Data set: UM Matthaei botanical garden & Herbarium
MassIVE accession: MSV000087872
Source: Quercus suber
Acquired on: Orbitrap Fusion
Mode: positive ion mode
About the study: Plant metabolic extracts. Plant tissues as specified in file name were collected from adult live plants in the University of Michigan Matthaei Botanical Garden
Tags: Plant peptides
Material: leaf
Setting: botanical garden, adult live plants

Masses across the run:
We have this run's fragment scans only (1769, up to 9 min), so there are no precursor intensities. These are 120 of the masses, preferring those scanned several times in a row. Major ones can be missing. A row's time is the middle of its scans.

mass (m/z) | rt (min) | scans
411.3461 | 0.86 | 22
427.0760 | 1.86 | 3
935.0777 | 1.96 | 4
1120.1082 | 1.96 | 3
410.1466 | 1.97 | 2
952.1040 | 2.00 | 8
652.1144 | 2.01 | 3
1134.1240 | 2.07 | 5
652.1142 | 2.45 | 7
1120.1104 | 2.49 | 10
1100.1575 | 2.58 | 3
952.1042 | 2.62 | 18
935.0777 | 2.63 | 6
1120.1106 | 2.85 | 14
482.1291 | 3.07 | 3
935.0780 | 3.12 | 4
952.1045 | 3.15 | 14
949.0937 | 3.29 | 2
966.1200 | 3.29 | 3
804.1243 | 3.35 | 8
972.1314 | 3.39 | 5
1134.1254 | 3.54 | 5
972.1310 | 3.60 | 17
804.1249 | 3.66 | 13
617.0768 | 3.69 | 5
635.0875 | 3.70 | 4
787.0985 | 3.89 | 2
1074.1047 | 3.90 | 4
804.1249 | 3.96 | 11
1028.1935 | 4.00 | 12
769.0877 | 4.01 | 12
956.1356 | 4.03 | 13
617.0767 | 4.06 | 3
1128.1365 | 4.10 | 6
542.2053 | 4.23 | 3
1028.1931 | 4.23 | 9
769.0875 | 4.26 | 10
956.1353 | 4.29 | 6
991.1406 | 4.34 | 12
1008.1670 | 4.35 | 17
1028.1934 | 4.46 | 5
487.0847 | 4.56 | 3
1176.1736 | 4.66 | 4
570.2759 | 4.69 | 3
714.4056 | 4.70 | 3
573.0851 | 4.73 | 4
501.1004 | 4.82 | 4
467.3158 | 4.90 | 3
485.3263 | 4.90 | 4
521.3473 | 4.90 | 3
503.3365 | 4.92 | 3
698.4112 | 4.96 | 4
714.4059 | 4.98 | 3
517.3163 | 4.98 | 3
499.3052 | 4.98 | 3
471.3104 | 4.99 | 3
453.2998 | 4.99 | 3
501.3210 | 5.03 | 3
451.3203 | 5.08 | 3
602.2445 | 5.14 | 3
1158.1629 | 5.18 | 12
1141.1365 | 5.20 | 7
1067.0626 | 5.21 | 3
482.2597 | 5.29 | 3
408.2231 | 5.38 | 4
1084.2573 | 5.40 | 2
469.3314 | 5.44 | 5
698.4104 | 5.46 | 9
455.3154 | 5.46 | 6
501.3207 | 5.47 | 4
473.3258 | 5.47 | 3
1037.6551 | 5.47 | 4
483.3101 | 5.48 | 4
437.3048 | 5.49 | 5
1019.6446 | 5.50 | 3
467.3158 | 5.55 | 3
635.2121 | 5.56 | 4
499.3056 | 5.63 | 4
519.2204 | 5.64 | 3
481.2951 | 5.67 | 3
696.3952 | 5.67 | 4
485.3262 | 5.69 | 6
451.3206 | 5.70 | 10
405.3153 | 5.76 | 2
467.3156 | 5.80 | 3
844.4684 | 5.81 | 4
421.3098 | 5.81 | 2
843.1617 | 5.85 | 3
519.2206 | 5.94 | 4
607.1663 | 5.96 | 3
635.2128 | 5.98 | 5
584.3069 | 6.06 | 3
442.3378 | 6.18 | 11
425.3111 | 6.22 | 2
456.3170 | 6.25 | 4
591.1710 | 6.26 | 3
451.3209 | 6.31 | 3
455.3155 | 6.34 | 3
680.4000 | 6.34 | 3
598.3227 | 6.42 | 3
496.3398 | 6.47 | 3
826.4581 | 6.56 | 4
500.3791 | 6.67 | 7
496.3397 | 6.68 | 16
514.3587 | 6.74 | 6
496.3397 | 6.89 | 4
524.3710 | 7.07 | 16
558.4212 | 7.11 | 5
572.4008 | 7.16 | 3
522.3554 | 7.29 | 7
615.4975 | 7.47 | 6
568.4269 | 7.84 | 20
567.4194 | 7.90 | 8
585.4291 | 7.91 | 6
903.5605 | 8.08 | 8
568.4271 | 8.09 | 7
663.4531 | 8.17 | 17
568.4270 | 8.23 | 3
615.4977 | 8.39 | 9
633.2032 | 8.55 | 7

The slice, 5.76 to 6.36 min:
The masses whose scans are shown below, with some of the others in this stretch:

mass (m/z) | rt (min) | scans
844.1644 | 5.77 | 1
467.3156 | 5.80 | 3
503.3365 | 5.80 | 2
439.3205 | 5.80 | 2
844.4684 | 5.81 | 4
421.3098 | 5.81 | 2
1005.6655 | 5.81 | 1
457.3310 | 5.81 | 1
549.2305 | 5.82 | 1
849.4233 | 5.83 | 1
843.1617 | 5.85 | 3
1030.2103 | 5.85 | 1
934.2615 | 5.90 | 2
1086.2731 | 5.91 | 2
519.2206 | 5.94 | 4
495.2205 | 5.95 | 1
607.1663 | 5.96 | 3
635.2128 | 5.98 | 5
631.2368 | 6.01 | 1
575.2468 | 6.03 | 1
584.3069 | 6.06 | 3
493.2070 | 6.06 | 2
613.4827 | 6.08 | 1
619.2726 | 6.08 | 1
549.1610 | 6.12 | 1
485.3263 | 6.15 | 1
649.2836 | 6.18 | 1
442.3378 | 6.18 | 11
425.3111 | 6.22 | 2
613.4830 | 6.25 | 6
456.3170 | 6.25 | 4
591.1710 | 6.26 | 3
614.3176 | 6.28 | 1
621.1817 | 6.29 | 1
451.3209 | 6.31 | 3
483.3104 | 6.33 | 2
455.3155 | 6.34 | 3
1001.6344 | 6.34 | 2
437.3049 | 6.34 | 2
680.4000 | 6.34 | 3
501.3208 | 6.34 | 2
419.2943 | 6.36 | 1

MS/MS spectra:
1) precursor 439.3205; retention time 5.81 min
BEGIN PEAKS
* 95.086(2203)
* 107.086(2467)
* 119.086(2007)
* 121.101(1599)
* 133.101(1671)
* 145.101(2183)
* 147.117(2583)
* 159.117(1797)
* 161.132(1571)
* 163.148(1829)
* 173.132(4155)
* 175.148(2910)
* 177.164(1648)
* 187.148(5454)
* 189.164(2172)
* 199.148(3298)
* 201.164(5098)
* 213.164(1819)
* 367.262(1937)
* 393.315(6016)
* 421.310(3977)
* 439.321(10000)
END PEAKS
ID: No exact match. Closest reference: Dysolenticin B, CC(C)=CC1C=C(C2CCC3(C)C4=CCC5C(C)(C)C(=O)CCC5(C)C4CCC23C)C(=O)O1 ([M+H]+ 451.3207), shifted by -12.0000 (-C). So [M+H]+ of C29H42O3. The link is tentative.
Peaks:
- 95.086 C7H11+
- 107.086 C8H11+
- 119.086 C9H11+
- 121.101 C9H13+
- 133.101 C10H13+
- 145.101 C11H13+
- 147.117 C11H15+
- 159.117 C12H15+
- 161.132 C12H17+
- 163.148 C12H19+
- 173.132 C13H17+
- 175.148 C13H19+
- 177.164 C13H21+
- 187.148 C14H19+
- 189.164 C14H21+
- 199.148 C15H19+
- 201.164 C15H21+
- 213.164 C16H21+
- 393.315 C28H41O+ (loss of CH2O2)
- 421.310 C29H41O2+ (loss of H2O)
- 439.321 precursor

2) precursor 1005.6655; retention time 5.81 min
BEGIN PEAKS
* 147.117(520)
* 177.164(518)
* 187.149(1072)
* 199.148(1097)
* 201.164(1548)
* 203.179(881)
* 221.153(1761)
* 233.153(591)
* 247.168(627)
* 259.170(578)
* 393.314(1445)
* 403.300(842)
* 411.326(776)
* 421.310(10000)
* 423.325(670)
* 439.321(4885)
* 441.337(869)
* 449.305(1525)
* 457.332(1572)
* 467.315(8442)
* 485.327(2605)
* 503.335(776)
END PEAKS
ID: Tentative composition C60H93O12+. This ion alone may not settle the call.
Peaks:
- 147.117 C11H15+
- 177.164 C13H21+
- 187.149 C14H19+
- 199.148 C15H19+
- 201.164 C15H21+
- 203.179 C15H23+
- 233.153 C15H21O2+
- 247.168 C16H23O2+
- 259.170 C17H23O2+
- 403.300 C29H39O+
- 411.326 C28H43O2+
- 421.310 C29H41O2+
- 423.325 C29H43O2+
- 439.321 C29H43O3+
- 441.337 C29H45O3+
- 449.305 C30H41O3+
- 457.332 C29H45O4+
- 467.315 C30H43O4+
- 485.327 C30H45O5+

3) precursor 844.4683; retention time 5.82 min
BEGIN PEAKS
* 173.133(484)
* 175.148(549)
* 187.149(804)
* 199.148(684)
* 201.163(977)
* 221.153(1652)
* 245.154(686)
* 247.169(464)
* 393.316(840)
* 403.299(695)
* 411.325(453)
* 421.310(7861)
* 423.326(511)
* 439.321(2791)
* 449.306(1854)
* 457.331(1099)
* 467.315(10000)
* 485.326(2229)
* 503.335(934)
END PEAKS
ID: Ion C42H70NO16+, likely [M+NH4]+ of C42H66O16; structure open. Likely class: Prenol lipids.
Structure candidates for C42H66O16 [M+NH4]+, most likely first:
- CC1CCC2(C(=O)OC3OC(COC4OC(CO)C(O)C(O)C4O)C(O)C(O)C3O)CCC3(C)C(=CCC4C5(C)CCC(O)C(C)(C(=O)O)C5CCC43C)C2C1(C)O (0.23)
- CC1(C)CCC2(C(=O)OC3OC(CO)C(O)C(O)C3O)CCC3(C)C(=CCC4C5(C)CC(O)C(OC6OC(CO)C(O)C(O)C6O)C(C)(C=O)C5CCC43C)C2C1O (in silico) (0.04)
- none of these (0.73)
Peaks:
- 173.133 C13H17+
- 175.148 C13H19+
- 187.149 C14H19+
- 199.148 C15H19+
- 201.163 C15H21+
- 221.153 C14H21O2+
- 245.154 C16H21O2+
- 247.169 C16H23O2+
- 393.316 C28H41O+
- 403.299 C29H39O+
- 411.325 C28H43O2+
- 421.310 C29H41O2+
- 423.326 C29H43O2+
- 439.321 C29H43O3+
- 449.306 C30H41O3+
- 457.331 C29H45O4+
- 467.315 C30H43O4+
- 485.326 C30H45O5+

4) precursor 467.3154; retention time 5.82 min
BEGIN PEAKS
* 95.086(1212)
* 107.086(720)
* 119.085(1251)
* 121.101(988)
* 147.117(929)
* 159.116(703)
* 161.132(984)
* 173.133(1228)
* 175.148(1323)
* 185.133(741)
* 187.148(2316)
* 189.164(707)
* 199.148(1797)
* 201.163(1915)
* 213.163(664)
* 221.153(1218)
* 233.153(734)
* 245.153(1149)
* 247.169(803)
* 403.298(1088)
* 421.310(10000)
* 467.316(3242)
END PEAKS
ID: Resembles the [M+H]+ spectrum of Dysolenticin B (CC(C)=CC1C=C(C2CCC3(C)C4=CCC5C(C)(C)C(=O)CCC5(C)C4CCC23C)C(=O)O1, m/z 451.3207); the precursor differs by +O. So [M+H]+ of C30H42O4. The scaffold is a hypothesis.
Peaks:
- 107.086 C8H11+
- 119.085 C9H11+
- 121.101 C9H13+
- 147.117 C11H15+
- 159.116 C12H15+
- 161.132 C12H17+
- 173.133 C13H17+
- 175.148 C13H19+
- 185.133 C14H17+
- 187.148 C14H19+
- 189.164 C14H21+
- 199.148 C15H19+
- 201.163 C15H21+
- 213.163 C16H21+
- 233.153 C15H21O2+
- 245.153 C16H21O2+
- 247.169 C16H23O2+
- 421.310 C29H41O2+ (loss of CH2O2)
- 467.316 precursor

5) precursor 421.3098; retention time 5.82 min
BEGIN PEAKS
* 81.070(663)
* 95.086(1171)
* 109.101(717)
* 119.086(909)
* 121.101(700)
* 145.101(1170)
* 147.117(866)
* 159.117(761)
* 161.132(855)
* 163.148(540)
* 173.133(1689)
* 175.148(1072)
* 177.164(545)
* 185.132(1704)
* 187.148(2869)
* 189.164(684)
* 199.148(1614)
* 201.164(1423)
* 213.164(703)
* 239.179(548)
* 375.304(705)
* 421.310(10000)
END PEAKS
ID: Appears at about the same time as scan 1, and the two masses fit one molecule, C29H42O3, as [M+H]+ there and [M+H-H2O]+ here. The ion is then C29H41O2+.
Peaks:
- 81.070 C6H9+
- 95.086 C7H11+
- 109.101 C8H13+
- 119.086 C9H11+
- 121.101 C9H13+
- 145.101 C11H13+
- 147.117 C11H15+
- 159.117 C12H15+
- 161.132 C12H17+
- 163.148 C12H19+
- 173.133 C13H17+
- 175.148 C13H19+
- 177.164 C13H21+
- 185.132 C14H17+
- 187.148 C14H19+
- 189.164 C14H21+
- 199.148 C15H19+
- 201.164 C15H21+
- 213.164 C16H21+
- 239.179 C18H23+
- 375.304 C28H39+ (loss of CH2O2)
- 421.310 precursor

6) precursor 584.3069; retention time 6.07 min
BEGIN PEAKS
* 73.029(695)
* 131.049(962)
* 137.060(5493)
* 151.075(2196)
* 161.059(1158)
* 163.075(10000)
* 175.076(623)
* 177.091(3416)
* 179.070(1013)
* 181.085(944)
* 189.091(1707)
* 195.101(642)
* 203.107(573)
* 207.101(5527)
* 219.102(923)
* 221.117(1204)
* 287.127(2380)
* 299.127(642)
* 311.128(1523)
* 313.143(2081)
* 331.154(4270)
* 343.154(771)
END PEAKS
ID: Tentative composition C29H46NO11+. This ion alone may not settle the call.
Peaks:
- 73.029 C3H5O2+
- 131.049 C9H7O+
- 137.060 C8H9O2+
- 151.075 C9H11O2+
- 161.059 C10H9O2+
- 163.075 C10H11O2+
- 175.076 C11H11O2+
- 177.091 C11H13O2+
- 179.070 C10H11O3+
- 181.085 C10H13O3+
- 189.091 C12H13O2+
- 195.101 C11H15O3+
- 203.107 C13H15O2+
- 207.101 C12H15O3+
- 219.102 C13H15O3+
- 221.117 C13H17O3+
- 287.127 C17H19O4+
- 299.127 C18H19O4+
- 311.128 C19H19O4+
- 313.143 C19H21O4+
- 331.154 C19H23O5+

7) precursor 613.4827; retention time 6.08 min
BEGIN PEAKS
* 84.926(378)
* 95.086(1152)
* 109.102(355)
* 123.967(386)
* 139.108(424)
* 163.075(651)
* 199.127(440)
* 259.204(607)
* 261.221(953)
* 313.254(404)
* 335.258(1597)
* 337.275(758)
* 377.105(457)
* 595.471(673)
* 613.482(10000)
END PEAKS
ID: Ion C39H65O5+, likely [M+H]+ of C39H64O5; structure open. Likely class: Glycerolipids.
Peaks:
- 95.086 C7H11+
- 109.102 C8H13+
- 163.075 C10H11O2+
- 261.221 C18H29O+
- 313.254 C22H33O+
- 335.258 C21H35O3+
- 337.275 C21H37O3+
- 595.471 C39H63O4+ (loss of H2O)
- 613.482 precursor

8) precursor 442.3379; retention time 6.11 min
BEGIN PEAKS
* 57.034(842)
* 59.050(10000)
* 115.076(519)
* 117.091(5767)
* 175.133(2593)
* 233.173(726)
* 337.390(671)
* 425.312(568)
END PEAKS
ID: Likely PPG (7), CC(O)COC(C)COC(C)COC(C)COC(C)COC(C)COC(C)CO (C21H44O8, [M+NH4]+). Likely class: Organooxygen compounds.
Structure candidates for C21H44O8 [M+NH4]+, most likely first:
- PPG (7), CC(O)COC(C)COC(C)COC(C)COC(C)COC(C)COC(C)CO (0.86)
- CC(O)COCC(C)OCC(C)OCC(C)OCC(C)OCC(C)OCC(C)O (0.03)
- none of these (0.11)
Peaks:
- 57.034 C3H5O+
- 59.050 C3H7O+
- 115.076 C6H11O2+
- 117.091 C6H13O2+
- 175.133 C9H19O3+

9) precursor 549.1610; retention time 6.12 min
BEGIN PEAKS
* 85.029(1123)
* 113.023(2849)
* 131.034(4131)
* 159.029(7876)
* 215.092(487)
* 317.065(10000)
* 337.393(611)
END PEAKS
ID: Tentative composition C26H29O13+. A better scan would help confirm this.
Peaks:
- 85.029 C4H5O2+
- 113.023 C5H5O3+
- 131.034 C5H7O4+
- 159.029 C6H7O5+
- 215.092 C10H15O5+
- 317.065 C16H13O7+

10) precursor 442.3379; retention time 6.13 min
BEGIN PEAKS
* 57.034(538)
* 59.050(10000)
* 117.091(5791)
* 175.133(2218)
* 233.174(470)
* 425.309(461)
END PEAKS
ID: Likely PPG (7), CC(O)COC(C)COC(C)COC(C)COC(C)COC(C)COC(C)CO (C21H44O8, [M+NH4]+). Likely class: Organooxygen compounds.
Structure candidates for C21H44O8 [M+NH4]+, most likely first:
- PPG (7), CC(O)COC(C)COC(C)COC(C)COC(C)COC(C)COC(C)CO (0.86)
- CC(O)COCC(C)OCC(C)OCC(C)OCC(C)OCC(C)OCC(C)O (0.03)
- none of these (0.11)
Peaks:
- 57.034 C3H5O+
- 59.050 C3H7O+
- 117.091 C6H13O2+
- 175.133 C9H19O3+
- 233.174 C12H25O4+

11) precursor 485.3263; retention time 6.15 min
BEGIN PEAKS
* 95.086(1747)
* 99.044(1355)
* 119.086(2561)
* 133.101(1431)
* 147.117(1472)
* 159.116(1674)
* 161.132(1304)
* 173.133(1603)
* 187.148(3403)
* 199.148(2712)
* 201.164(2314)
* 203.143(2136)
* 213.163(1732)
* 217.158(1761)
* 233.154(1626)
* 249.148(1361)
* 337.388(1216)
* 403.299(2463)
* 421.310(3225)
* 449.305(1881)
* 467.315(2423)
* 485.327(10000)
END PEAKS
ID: Composition C30H45O5+; not identified further.
Peaks:
- 95.086 C7H11+
- 99.044 C5H7O2+
- 119.086 C9H11+
- 133.101 C10H13+
- 147.117 C11H15+
- 159.116 C12H15+
- 161.132 C12H17+
- 173.133 C13H17+
- 187.148 C14H19+
- 199.148 C15H19+
- 201.164 C15H21+
- 203.143 C14H19O+
- 213.163 C16H21+
- 217.158 C15H21O+
- 233.154 C15H21O2+
- 249.148 C15H21O3+
- 403.299 C29H39O+
- 421.310 C29H41O2+ (loss of CH2O2 + H2O)
- 449.305 C30H41O3+ (loss of 2 H2O)
- 467.315 C30H43O4+ (loss of H2O)
- 485.327 precursor

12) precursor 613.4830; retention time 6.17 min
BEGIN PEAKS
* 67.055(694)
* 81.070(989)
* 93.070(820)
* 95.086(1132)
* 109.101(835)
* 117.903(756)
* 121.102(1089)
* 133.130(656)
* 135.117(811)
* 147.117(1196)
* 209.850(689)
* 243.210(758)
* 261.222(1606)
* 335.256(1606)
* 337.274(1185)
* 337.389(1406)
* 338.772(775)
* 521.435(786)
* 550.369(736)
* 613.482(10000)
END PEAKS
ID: Tentative composition C39H65O5+.
Peaks:
- 67.055 C5H7+
- 81.070 C6H9+
- 93.070 C7H9+
- 95.086 C7H11+
- 109.101 C8H13+
- 121.102 C9H13+
- 135.117 C10H15+
- 147.117 C11H15+
- 243.210 C18H27+
- 261.222 C18H29O+
- 337.274 C21H37O3+
- 521.435 C36H57O2+ (loss of C3H8O3)
- 613.482 precursor

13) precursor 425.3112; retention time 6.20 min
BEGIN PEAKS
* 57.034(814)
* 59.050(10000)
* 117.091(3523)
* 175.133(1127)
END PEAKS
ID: Elutes with scan 8, and the two masses fit one molecule, C21H44O8, as [M+NH4]+ there and [M+H]+ here. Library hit: PPG (7); C21H44O8; [M+H]+; CC(O)COC(C)COC(C)COC(C)COC(C)COC(C)COC(C)CO.
Peaks:
- 57.034 C3H5O+
- 59.050 C3H7O+
- 117.091 C6H13O2+
- 175.133 C9H19O3+

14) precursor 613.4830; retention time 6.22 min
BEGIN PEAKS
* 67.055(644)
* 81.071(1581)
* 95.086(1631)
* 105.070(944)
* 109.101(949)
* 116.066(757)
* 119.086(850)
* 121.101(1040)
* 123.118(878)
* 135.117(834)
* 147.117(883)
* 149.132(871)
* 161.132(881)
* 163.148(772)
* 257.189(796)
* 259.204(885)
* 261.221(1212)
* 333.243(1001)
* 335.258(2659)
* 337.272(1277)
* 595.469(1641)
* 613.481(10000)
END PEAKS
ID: Ion C39H65O5+, likely [M+H]+ of C39H64O5; structure open. Likely class: Glycerolipids.
Peaks:
- 67.055 C5H7+
- 81.071 C6H9+
- 95.086 C7H11+
- 105.070 C8H9+
- 109.101 C8H13+
- 119.086 C9H11+
- 121.101 C9H13+
- 123.118 C9H15+
- 135.117 C10H15+
- 147.117 C11H15+
- 149.132 C11H17+
- 161.132 C12H17+
- 163.148 C12H19+
- 261.221 C18H29O+
- 333.243 C21H33O3+
- 335.258 C21H35O3+
- 613.481 precursor

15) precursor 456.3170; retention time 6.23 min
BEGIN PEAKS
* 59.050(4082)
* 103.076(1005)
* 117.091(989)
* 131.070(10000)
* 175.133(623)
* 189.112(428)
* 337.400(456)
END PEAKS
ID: Ion C21H46NO9+, likely [M+NH4]+ of C21H42O9; structure open. Likely class: Organooxygen compounds.
Structure candidates for C21H42O9 [M+NH4]+, most likely first:
- CC(O)COC(C)COC(C)COC(C)COC(C)COC(C)COC(C)C(=O)O (in silico) (0.15)
- CC(O)COC(C)COC(C)COC(C)COC(C)COC(C)COCCC(=O)O (0.05)
- none of these (0.80)
Peaks:
- 59.050 C3H7O+
- 103.076 C5H11O2+
- 117.091 C6H13O2+
- 131.070 C6H11O3+
- 175.133 C9H19O3+
- 189.112 C9H17O4+

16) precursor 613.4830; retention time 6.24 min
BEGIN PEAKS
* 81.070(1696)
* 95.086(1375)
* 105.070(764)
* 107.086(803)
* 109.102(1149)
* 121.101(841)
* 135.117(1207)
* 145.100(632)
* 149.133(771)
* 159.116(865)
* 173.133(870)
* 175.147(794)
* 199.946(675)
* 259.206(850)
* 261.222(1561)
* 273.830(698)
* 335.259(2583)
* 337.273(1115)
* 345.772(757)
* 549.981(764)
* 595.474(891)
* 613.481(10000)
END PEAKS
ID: Ion C39H65O5+, likely [M+H]+ of C39H64O5; structure open. Likely class: Glycerolipids.
Peaks:
- 81.070 C6H9+
- 95.086 C7H11+
- 105.070 C8H9+
- 107.086 C8H11+
- 109.102 C8H13+
- 121.101 C9H13+
- 135.117 C10H15+
- 145.100 C11H13+
- 149.133 C11H17+
- 159.116 C12H15+
- 173.133 C13H17+
- 175.147 C13H19+
- 259.206 C18H27O+
- 261.222 C18H29O+
- 335.259 C21H35O3+
- 595.474 C39H63O4+ (loss of H2O)
- 613.481 precursor

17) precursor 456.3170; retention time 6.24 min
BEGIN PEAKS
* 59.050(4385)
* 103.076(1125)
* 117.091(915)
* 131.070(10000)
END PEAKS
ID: Ion C21H46NO9+, likely [M+NH4]+ of C21H42O9; structure open. Likely class: Organooxygen compounds.
Structure candidates for C21H42O9 [M+NH4]+, most likely first:
- CC(O)COC(C)COC(C)COC(C)COC(C)COC(C)COC(C)C(=O)O (in silico) (0.15)
- CC(O)COC(C)COC(C)COC(C)COC(C)COC(C)COCCC(=O)O (0.05)
- none of these (0.80)
Peaks:
- 59.050 C3H7O+
- 103.076 C5H11O2+
- 117.091 C6H13O2+
- 131.070 C6H11O3+

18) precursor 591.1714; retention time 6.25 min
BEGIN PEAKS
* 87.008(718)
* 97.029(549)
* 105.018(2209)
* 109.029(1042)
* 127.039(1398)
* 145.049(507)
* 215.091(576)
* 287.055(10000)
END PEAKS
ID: Composition C28H31O14+; not identified further. Likely class: Flavonoids.
Peaks:
- 87.008 C3H3O3+
- 97.029 C5H5O2+
- 105.018 C3H5O4+
- 109.029 C6H5O2+
- 127.039 C6H7O3+
- 145.049 C6H9O4+
- 215.091 C10H15O5+
- 287.055 C15H11O6+

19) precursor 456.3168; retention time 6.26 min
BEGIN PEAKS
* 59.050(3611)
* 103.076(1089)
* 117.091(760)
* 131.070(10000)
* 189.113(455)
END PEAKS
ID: Ion C21H46NO9+, likely [M+NH4]+ of C21H42O9; structure open. Likely class: Organooxygen compounds.
Structure candidates for C21H42O9 [M+NH4]+, most likely first:
- CC(O)COC(C)COC(C)COC(C)COC(C)COC(C)COC(C)C(=O)O (in silico) (0.15)
- CC(O)COC(C)COC(C)COC(C)COC(C)COC(C)COCCC(=O)O (0.05)
- none of these (0.80)
Peaks:
- 59.050 C3H7O+
- 103.076 C5H11O2+
- 117.091 C6H13O2+
- 131.070 C6H11O3+
- 189.113 C9H17O4+

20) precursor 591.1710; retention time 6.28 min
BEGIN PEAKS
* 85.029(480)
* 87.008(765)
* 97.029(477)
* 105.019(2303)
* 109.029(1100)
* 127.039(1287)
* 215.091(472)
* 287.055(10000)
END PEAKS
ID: Composition C28H31O14+; not identified further.
Peaks:
- 85.029 C4H5O2+
- 87.008 C3H3O3+
- 97.029 C5H5O2+
- 105.019 C3H5O4+
- 109.029 C6H5O2+
- 127.039 C6H7O3+
- 215.091 C10H15O5+
- 287.055 C15H11O6+

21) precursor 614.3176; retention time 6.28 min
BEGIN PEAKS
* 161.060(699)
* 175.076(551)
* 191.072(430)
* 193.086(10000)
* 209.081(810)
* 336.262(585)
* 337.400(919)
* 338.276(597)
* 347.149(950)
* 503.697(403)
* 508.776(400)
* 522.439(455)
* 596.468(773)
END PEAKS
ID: Tentative composition C30H48NO12+.
Peaks:
- 161.060 C10H9O2+
- 175.076 C11H11O2+
- 193.086 C11H13O3+
- 209.081 C11H13O4+
- 347.149 C19H23O6+

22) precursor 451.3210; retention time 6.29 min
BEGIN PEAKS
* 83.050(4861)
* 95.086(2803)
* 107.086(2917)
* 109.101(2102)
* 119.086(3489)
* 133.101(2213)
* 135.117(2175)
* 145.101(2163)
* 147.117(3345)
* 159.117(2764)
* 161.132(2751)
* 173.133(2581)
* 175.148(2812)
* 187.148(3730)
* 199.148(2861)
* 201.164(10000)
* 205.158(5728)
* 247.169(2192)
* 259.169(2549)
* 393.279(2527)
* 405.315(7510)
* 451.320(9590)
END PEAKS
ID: Level 3: related to the [M+H-H2O]+ ion of 3-Hydroxy-11-ursen-28,13-olide, CC1CCC23CCC4(C)C5(C)CCC6C(C)(C)C(O)CCC6(C)C5C=CC4(OC2=O)C3C1C, with +O -H2 (+13.9793 Da). That gives C30H43O3+. The formula is firmer than the structure.
Peaks:
- 95.086 C7H11+
- 107.086 C8H11+
- 109.101 C8H13+
- 119.086 C9H11+
- 133.101 C10H13+
- 135.117 C10H15+
- 145.101 C11H13+
- 147.117 C11H15+
- 159.117 C12H15+
- 161.132 C12H17+
- 173.133 C13H17+
- 175.148 C13H19+
- 187.148 C14H19+
- 199.148 C15H19+
- 201.164 C15H21+
- 205.158 C14H21O+
- 247.169 C16H23O2+
- 405.315 C29H41O+ (loss of CH2O2)
- 451.320 precursor

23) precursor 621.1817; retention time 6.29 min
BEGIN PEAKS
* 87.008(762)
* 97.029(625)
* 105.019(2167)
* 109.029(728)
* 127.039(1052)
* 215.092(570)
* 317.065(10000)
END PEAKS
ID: Ion C29H33O15+, likely [M+H]+ of C29H32O15; structure open.
Peaks:
- 87.008 C3H3O3+
- 97.029 C5H5O2+
- 105.019 C3H5O4+
- 109.029 C6H5O2+
- 127.039 C6H7O3+
- 215.092 C10H15O5+
- 317.065 C16H13O7+

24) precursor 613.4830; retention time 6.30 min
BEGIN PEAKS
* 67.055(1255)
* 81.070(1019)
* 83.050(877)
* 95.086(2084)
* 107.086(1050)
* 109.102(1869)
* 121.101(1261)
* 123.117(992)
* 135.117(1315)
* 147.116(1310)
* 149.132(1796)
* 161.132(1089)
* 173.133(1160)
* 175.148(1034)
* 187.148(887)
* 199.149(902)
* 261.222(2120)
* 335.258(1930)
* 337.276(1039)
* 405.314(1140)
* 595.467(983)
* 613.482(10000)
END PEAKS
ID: Ion C39H65O5+, likely [M+H]+ of C39H64O5; structure open. Likely class: Glycerolipids.
Peaks:
- 67.055 C5H7+
- 81.070 C6H9+
- 83.050 C5H7O+
- 95.086 C7H11+
- 107.086 C8H11+
- 109.102 C8H13+
- 121.101 C9H13+
- 123.117 C9H15+
- 135.117 C10H15+
- 147.116 C11H15+
- 149.132 C11H17+
- 161.132 C12H17+
- 173.133 C13H17+
- 175.148 C13H19+
- 187.148 C14H19+
- 261.222 C18H29O+
- 335.258 C21H35O3+
- 613.482 precursor

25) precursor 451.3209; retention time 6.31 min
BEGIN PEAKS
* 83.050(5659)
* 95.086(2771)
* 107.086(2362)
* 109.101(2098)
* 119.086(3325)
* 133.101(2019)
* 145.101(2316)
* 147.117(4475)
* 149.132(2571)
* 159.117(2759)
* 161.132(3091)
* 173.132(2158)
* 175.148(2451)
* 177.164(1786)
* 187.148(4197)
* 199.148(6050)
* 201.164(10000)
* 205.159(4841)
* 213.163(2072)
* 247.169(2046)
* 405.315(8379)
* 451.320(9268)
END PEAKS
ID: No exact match. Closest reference: 3-Hydroxy-11-ursen-28,13-olide, CC1CCC23CCC4(C)C5(C)CCC6C(C)(C)C(O)CCC6(C)C5C=CC4(OC2=O)C3C1C ([M+H-H2O]+ 437.3414), shifted by +13.9793 (+O -H2). Ion formula C30H43O3+. Treat the relationship as a lead only.
Peaks:
- 95.086 C7H11+
- 107.086 C8H11+
- 109.101 C8H13+
- 119.086 C9H11+
- 133.101 C10H13+
- 145.101 C11H13+
- 147.117 C11H15+
- 149.132 C11H17+
- 159.117 C12H15+
- 161.132 C12H17+
- 173.132 C13H17+
- 175.148 C13H19+
- 177.164 C13H21+
- 187.148 C14H19+
- 199.148 C15H19+
- 201.164 C15H21+
- 205.159 C14H21O+
- 213.163 C16H21+
- 247.169 C16H23O2+
- 405.315 C29H41O+ (loss of CH2O2)
- 451.320 precursor

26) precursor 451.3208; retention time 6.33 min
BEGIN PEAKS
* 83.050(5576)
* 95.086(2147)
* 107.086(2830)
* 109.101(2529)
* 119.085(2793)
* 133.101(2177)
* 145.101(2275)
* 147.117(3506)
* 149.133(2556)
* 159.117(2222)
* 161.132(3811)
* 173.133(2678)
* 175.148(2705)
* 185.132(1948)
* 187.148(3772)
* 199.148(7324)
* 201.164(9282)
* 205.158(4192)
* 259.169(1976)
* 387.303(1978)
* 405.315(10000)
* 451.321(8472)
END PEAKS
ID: Composition C30H43O3+; not identified further.
Peaks:
- 83.050 C5H7O+
- 95.086 C7H11+
- 107.086 C8H11+
- 109.101 C8H13+
- 119.085 C9H11+
- 133.101 C10H13+
- 145.101 C11H13+
- 147.117 C11H15+
- 149.133 C11H17+
- 159.117 C12H15+
- 161.132 C12H17+
- 173.133 C13H17+
- 175.148 C13H19+
- 185.132 C14H17+
- 187.148 C14H19+
- 199.148 C15H19+
- 201.164 C15H21+
- 205.158 C14H21O+
- 259.169 C17H23O2+
- 405.315 C29H41O+ (loss of CH2O2)
- 451.321 precursor

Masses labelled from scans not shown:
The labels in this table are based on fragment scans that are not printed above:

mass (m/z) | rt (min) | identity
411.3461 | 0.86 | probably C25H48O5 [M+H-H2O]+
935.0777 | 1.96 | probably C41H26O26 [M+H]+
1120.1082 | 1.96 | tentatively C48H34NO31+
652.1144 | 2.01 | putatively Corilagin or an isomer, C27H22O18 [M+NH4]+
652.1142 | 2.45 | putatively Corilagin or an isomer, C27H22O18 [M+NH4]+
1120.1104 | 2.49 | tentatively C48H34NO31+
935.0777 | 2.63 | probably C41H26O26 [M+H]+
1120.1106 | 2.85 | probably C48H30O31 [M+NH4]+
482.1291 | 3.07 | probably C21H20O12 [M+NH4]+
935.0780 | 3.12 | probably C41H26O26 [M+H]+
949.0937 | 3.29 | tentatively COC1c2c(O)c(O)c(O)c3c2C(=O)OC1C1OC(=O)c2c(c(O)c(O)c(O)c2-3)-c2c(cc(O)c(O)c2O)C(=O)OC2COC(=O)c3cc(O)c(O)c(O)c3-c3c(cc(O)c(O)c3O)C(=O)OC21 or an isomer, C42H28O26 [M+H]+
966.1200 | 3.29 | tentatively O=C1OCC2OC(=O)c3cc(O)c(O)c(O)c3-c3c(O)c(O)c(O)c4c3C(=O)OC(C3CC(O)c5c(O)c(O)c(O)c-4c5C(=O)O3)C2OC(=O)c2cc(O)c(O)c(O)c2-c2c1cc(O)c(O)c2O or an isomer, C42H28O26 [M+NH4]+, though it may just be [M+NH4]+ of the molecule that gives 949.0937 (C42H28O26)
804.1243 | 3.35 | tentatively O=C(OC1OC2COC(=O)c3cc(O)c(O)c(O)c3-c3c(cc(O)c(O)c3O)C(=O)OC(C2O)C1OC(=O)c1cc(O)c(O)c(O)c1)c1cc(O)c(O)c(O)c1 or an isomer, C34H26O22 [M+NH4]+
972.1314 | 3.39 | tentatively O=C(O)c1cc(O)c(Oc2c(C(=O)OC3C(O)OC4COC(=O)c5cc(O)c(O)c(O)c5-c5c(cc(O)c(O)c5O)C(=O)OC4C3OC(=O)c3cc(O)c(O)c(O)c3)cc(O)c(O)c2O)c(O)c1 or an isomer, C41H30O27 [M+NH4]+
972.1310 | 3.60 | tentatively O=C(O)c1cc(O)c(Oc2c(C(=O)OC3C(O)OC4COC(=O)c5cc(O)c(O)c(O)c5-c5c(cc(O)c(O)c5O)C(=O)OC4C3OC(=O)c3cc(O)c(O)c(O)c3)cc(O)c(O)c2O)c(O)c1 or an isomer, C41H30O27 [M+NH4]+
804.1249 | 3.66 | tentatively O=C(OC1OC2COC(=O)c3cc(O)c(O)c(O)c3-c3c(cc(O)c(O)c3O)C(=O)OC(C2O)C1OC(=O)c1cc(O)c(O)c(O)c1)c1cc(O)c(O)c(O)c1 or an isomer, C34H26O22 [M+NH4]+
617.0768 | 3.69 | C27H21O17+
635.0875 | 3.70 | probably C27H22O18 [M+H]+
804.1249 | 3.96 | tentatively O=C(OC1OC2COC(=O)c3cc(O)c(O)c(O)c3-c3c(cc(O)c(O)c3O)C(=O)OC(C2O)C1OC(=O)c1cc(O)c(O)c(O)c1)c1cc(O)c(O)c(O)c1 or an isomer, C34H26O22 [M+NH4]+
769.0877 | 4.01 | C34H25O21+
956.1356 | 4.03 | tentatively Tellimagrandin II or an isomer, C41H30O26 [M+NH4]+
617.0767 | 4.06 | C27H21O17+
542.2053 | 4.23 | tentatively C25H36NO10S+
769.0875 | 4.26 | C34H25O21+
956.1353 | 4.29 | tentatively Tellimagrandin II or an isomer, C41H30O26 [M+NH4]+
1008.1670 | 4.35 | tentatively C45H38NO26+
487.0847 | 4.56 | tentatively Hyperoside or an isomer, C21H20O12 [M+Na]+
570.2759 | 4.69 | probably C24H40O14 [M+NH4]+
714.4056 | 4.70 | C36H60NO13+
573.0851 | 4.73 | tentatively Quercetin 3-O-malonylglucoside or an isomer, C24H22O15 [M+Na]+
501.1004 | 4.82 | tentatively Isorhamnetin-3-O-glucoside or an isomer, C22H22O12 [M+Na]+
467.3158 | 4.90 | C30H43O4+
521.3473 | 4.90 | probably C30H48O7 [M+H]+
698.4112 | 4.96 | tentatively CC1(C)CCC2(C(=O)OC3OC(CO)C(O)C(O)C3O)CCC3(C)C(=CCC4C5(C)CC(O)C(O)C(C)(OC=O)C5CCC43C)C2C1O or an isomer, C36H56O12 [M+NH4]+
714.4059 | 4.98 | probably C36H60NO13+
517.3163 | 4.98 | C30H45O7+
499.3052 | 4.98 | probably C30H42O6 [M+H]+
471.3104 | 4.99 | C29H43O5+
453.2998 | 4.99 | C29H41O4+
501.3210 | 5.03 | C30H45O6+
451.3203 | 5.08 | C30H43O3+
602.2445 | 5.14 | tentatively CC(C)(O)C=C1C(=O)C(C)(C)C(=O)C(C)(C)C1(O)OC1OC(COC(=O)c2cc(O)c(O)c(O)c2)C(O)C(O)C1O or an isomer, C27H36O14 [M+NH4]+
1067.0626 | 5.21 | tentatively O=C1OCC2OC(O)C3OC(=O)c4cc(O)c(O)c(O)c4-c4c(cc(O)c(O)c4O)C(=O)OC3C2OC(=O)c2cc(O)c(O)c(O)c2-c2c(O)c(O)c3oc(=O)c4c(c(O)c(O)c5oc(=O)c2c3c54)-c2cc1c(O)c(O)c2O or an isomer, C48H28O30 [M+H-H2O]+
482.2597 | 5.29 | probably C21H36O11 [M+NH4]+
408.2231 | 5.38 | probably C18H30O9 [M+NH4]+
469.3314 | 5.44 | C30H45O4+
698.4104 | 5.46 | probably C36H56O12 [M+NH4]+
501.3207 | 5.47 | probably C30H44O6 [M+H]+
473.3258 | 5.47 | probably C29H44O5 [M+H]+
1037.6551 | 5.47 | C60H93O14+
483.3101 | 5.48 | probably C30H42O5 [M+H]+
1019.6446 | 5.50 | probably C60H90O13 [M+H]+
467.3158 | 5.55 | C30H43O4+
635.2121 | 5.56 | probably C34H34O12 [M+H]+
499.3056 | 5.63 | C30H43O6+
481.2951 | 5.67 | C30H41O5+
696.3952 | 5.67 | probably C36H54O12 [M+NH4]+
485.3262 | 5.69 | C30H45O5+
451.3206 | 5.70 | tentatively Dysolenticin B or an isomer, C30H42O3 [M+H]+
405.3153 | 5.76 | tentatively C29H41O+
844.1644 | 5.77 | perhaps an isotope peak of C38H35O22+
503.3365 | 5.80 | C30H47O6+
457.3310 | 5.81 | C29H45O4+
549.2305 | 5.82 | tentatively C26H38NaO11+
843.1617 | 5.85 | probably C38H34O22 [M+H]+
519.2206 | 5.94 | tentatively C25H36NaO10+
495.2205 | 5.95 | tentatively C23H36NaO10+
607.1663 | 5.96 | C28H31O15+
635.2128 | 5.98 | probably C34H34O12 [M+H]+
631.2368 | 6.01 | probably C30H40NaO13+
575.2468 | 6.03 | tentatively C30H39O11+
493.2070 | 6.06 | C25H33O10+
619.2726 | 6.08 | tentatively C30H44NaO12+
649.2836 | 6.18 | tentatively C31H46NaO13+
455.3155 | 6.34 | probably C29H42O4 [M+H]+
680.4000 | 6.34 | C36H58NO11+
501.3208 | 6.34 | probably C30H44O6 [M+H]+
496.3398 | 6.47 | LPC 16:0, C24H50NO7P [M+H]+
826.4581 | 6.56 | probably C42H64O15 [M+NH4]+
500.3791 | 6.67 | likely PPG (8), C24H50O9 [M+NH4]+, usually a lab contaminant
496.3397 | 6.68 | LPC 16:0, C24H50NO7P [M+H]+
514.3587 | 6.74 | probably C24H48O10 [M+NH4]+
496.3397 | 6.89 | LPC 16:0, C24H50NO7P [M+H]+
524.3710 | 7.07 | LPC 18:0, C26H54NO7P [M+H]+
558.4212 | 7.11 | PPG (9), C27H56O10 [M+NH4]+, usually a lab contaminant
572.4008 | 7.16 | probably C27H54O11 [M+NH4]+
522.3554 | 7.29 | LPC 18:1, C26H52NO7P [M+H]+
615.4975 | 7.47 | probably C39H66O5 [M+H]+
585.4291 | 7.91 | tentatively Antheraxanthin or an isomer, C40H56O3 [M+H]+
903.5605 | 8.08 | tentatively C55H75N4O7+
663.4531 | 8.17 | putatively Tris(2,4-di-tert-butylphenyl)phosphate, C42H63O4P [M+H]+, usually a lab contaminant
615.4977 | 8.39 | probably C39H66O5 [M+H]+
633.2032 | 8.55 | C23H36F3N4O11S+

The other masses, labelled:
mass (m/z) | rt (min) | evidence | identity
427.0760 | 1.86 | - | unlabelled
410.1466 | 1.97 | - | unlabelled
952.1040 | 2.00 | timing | probably [M+NH4]+ of the molecule that gives 935.0777 (C41H26O26)
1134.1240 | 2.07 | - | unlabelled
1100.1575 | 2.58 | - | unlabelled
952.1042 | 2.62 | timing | probably [M+NH4]+ of the molecule that gives 935.0777 (C41H26O26)
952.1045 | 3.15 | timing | probably [M+NH4]+ of the molecule that gives 935.0780 (C41H26O26)
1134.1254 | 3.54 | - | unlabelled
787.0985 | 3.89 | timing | probably [M+H]+ of the molecule that gives 804.1249 (C34H26O22)
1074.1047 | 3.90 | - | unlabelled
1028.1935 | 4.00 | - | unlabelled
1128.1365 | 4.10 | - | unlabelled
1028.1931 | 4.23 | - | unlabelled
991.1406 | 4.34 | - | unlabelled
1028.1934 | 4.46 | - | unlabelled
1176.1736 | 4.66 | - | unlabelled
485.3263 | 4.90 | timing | probably [M+H-2H2O]+ of the molecule that gives 521.3473 (C30H48O7)
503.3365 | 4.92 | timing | probably [M+H-H2O]+ of the molecule that gives 521.3473 (C30H48O7)
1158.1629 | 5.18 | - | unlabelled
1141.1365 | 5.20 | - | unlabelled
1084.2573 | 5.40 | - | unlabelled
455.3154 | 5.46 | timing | probably [M+H-H2O]+ of the molecule that gives 473.3258 (C29H44O5)
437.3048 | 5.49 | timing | probably [M+H-2H2O]+ of the molecule that gives 473.3258 (C29H44O5)
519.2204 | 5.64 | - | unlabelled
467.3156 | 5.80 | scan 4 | probably C30H42O4 [M+H]+
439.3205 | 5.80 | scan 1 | probably C29H42O3 [M+H]+
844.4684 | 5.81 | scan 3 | probably C42H66O16 [M+NH4]+
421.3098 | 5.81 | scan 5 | C29H41O2+
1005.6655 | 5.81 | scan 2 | tentatively C60H93O12+
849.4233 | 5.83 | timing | probably [M+Na]+ of the molecule that gives 844.4684 (C42H66O16)
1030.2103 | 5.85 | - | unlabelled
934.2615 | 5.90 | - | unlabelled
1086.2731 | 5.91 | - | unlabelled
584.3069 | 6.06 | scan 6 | tentatively C29H46NO11+
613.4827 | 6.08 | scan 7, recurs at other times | probably C39H64O5 [M+H]+ (perhaps background, or a peak's tail)
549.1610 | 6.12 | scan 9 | tentatively C26H29O13+
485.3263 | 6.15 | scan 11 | C30H45O5+
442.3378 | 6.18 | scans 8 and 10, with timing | probably [M+NH4]+ of the molecule that gives 425.3111 (putatively PPG (7)), usually a lab contaminant
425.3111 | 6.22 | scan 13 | putatively PPG (7), C21H44O8 [M+H]+, usually a lab contaminant
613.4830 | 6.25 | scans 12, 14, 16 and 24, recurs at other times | probably C39H64O5 [M+H]+ (perhaps background, or a peak's tail)
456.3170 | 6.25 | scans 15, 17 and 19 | probably C21H42O9 [M+NH4]+
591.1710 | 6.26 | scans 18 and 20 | C28H31O14+
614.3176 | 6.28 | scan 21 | tentatively C30H48NO12+
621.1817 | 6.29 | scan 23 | probably C29H32O15 [M+H]+
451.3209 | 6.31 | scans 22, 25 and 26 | C30H43O3+
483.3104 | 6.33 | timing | probably [M+H-H2O]+ of the molecule that gives 501.3208 (C30H44O6)
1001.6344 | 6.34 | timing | probably [2M+H]+ of the molecule that gives 501.3208 (C30H44O6)
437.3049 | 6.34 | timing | probably [M+H-H2O]+ of the molecule that gives 455.3155 (C29H42O4)
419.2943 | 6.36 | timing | probably [M+H-2H2O]+ of the molecule that gives 455.3155 (C29H42O4)
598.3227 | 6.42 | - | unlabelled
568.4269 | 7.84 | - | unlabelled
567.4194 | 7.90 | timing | probably [M+H-H2O]+ of the molecule that gives 585.4291 (tentatively Antheraxanthin or an isomer)
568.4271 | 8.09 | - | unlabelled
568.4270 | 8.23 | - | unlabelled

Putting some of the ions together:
- At 1.96 min, 2 masses probably come from one molecule, C41H26O26: 935.0777 [M+H]+ and 952.1040 [M+NH4]+.
- At 2.63 min, 2 masses probably come from one molecule, C41H26O26: 935.0777 [M+H]+ and 952.1042 [M+NH4]+.
- At 3.12 min, 2 masses probably come from one molecule, C41H26O26: 935.0780 [M+H]+ and 952.1045 [M+NH4]+.
- At 3.96 min, 2 masses probably come from one molecule, tentatively O=C(OC1OC2COC(=O)c3cc(O)c(O)c(O)c3-c3c(cc(O)c(O)c3O)C(=O)OC(C2O)C1OC(=O)c1cc(O)c(O)c(O)c1)c1cc(O)c(O)c(O)c1 or an isomer (C34H26O22): 804.1249 [M+NH4]+ and 787.0985 [M+H]+.
- At 4.90 min, 3 masses probably come from one molecule, C30H48O7: 521.3473 [M+H]+, 503.3365 [M+H-H2O]+ and 485.3263 [M+H-2H2O]+.
- At 5.47 min, 3 masses probably come from one molecule, C29H44O5: 473.3258 [M+H]+, 455.3154 [M+H-H2O]+ and 437.3048 [M+H-2H2O]+.
- At 5.81 min, 2 masses probably come from one molecule, C42H66O16: 844.4684 [M+NH4]+ and 849.4233 [M+Na]+.
- At 6.22 min, 2 masses probably come from one molecule, putatively PPG (7) (C21H44O8), usually a lab contaminant: 425.3111 [M+H]+ and 442.3378 [M+NH4]+.
- At 6.34 min, 3 masses probably come from one molecule, C29H42O4: 455.3155 [M+H]+, 437.3049 [M+H-H2O]+ and 419.2943 [M+H-2H2O]+.
- At 6.34 min, 3 masses probably come from one molecule, C30H44O6: 501.3208 [M+H]+, 483.3104 [M+H-H2O]+ and 1001.6344 [2M+H]+.
- At 7.91 min, 2 masses probably come from one molecule, tentatively Antheraxanthin or an isomer (C40H56O3): 585.4291 [M+H]+ and 567.4194 [M+H-H2O]+.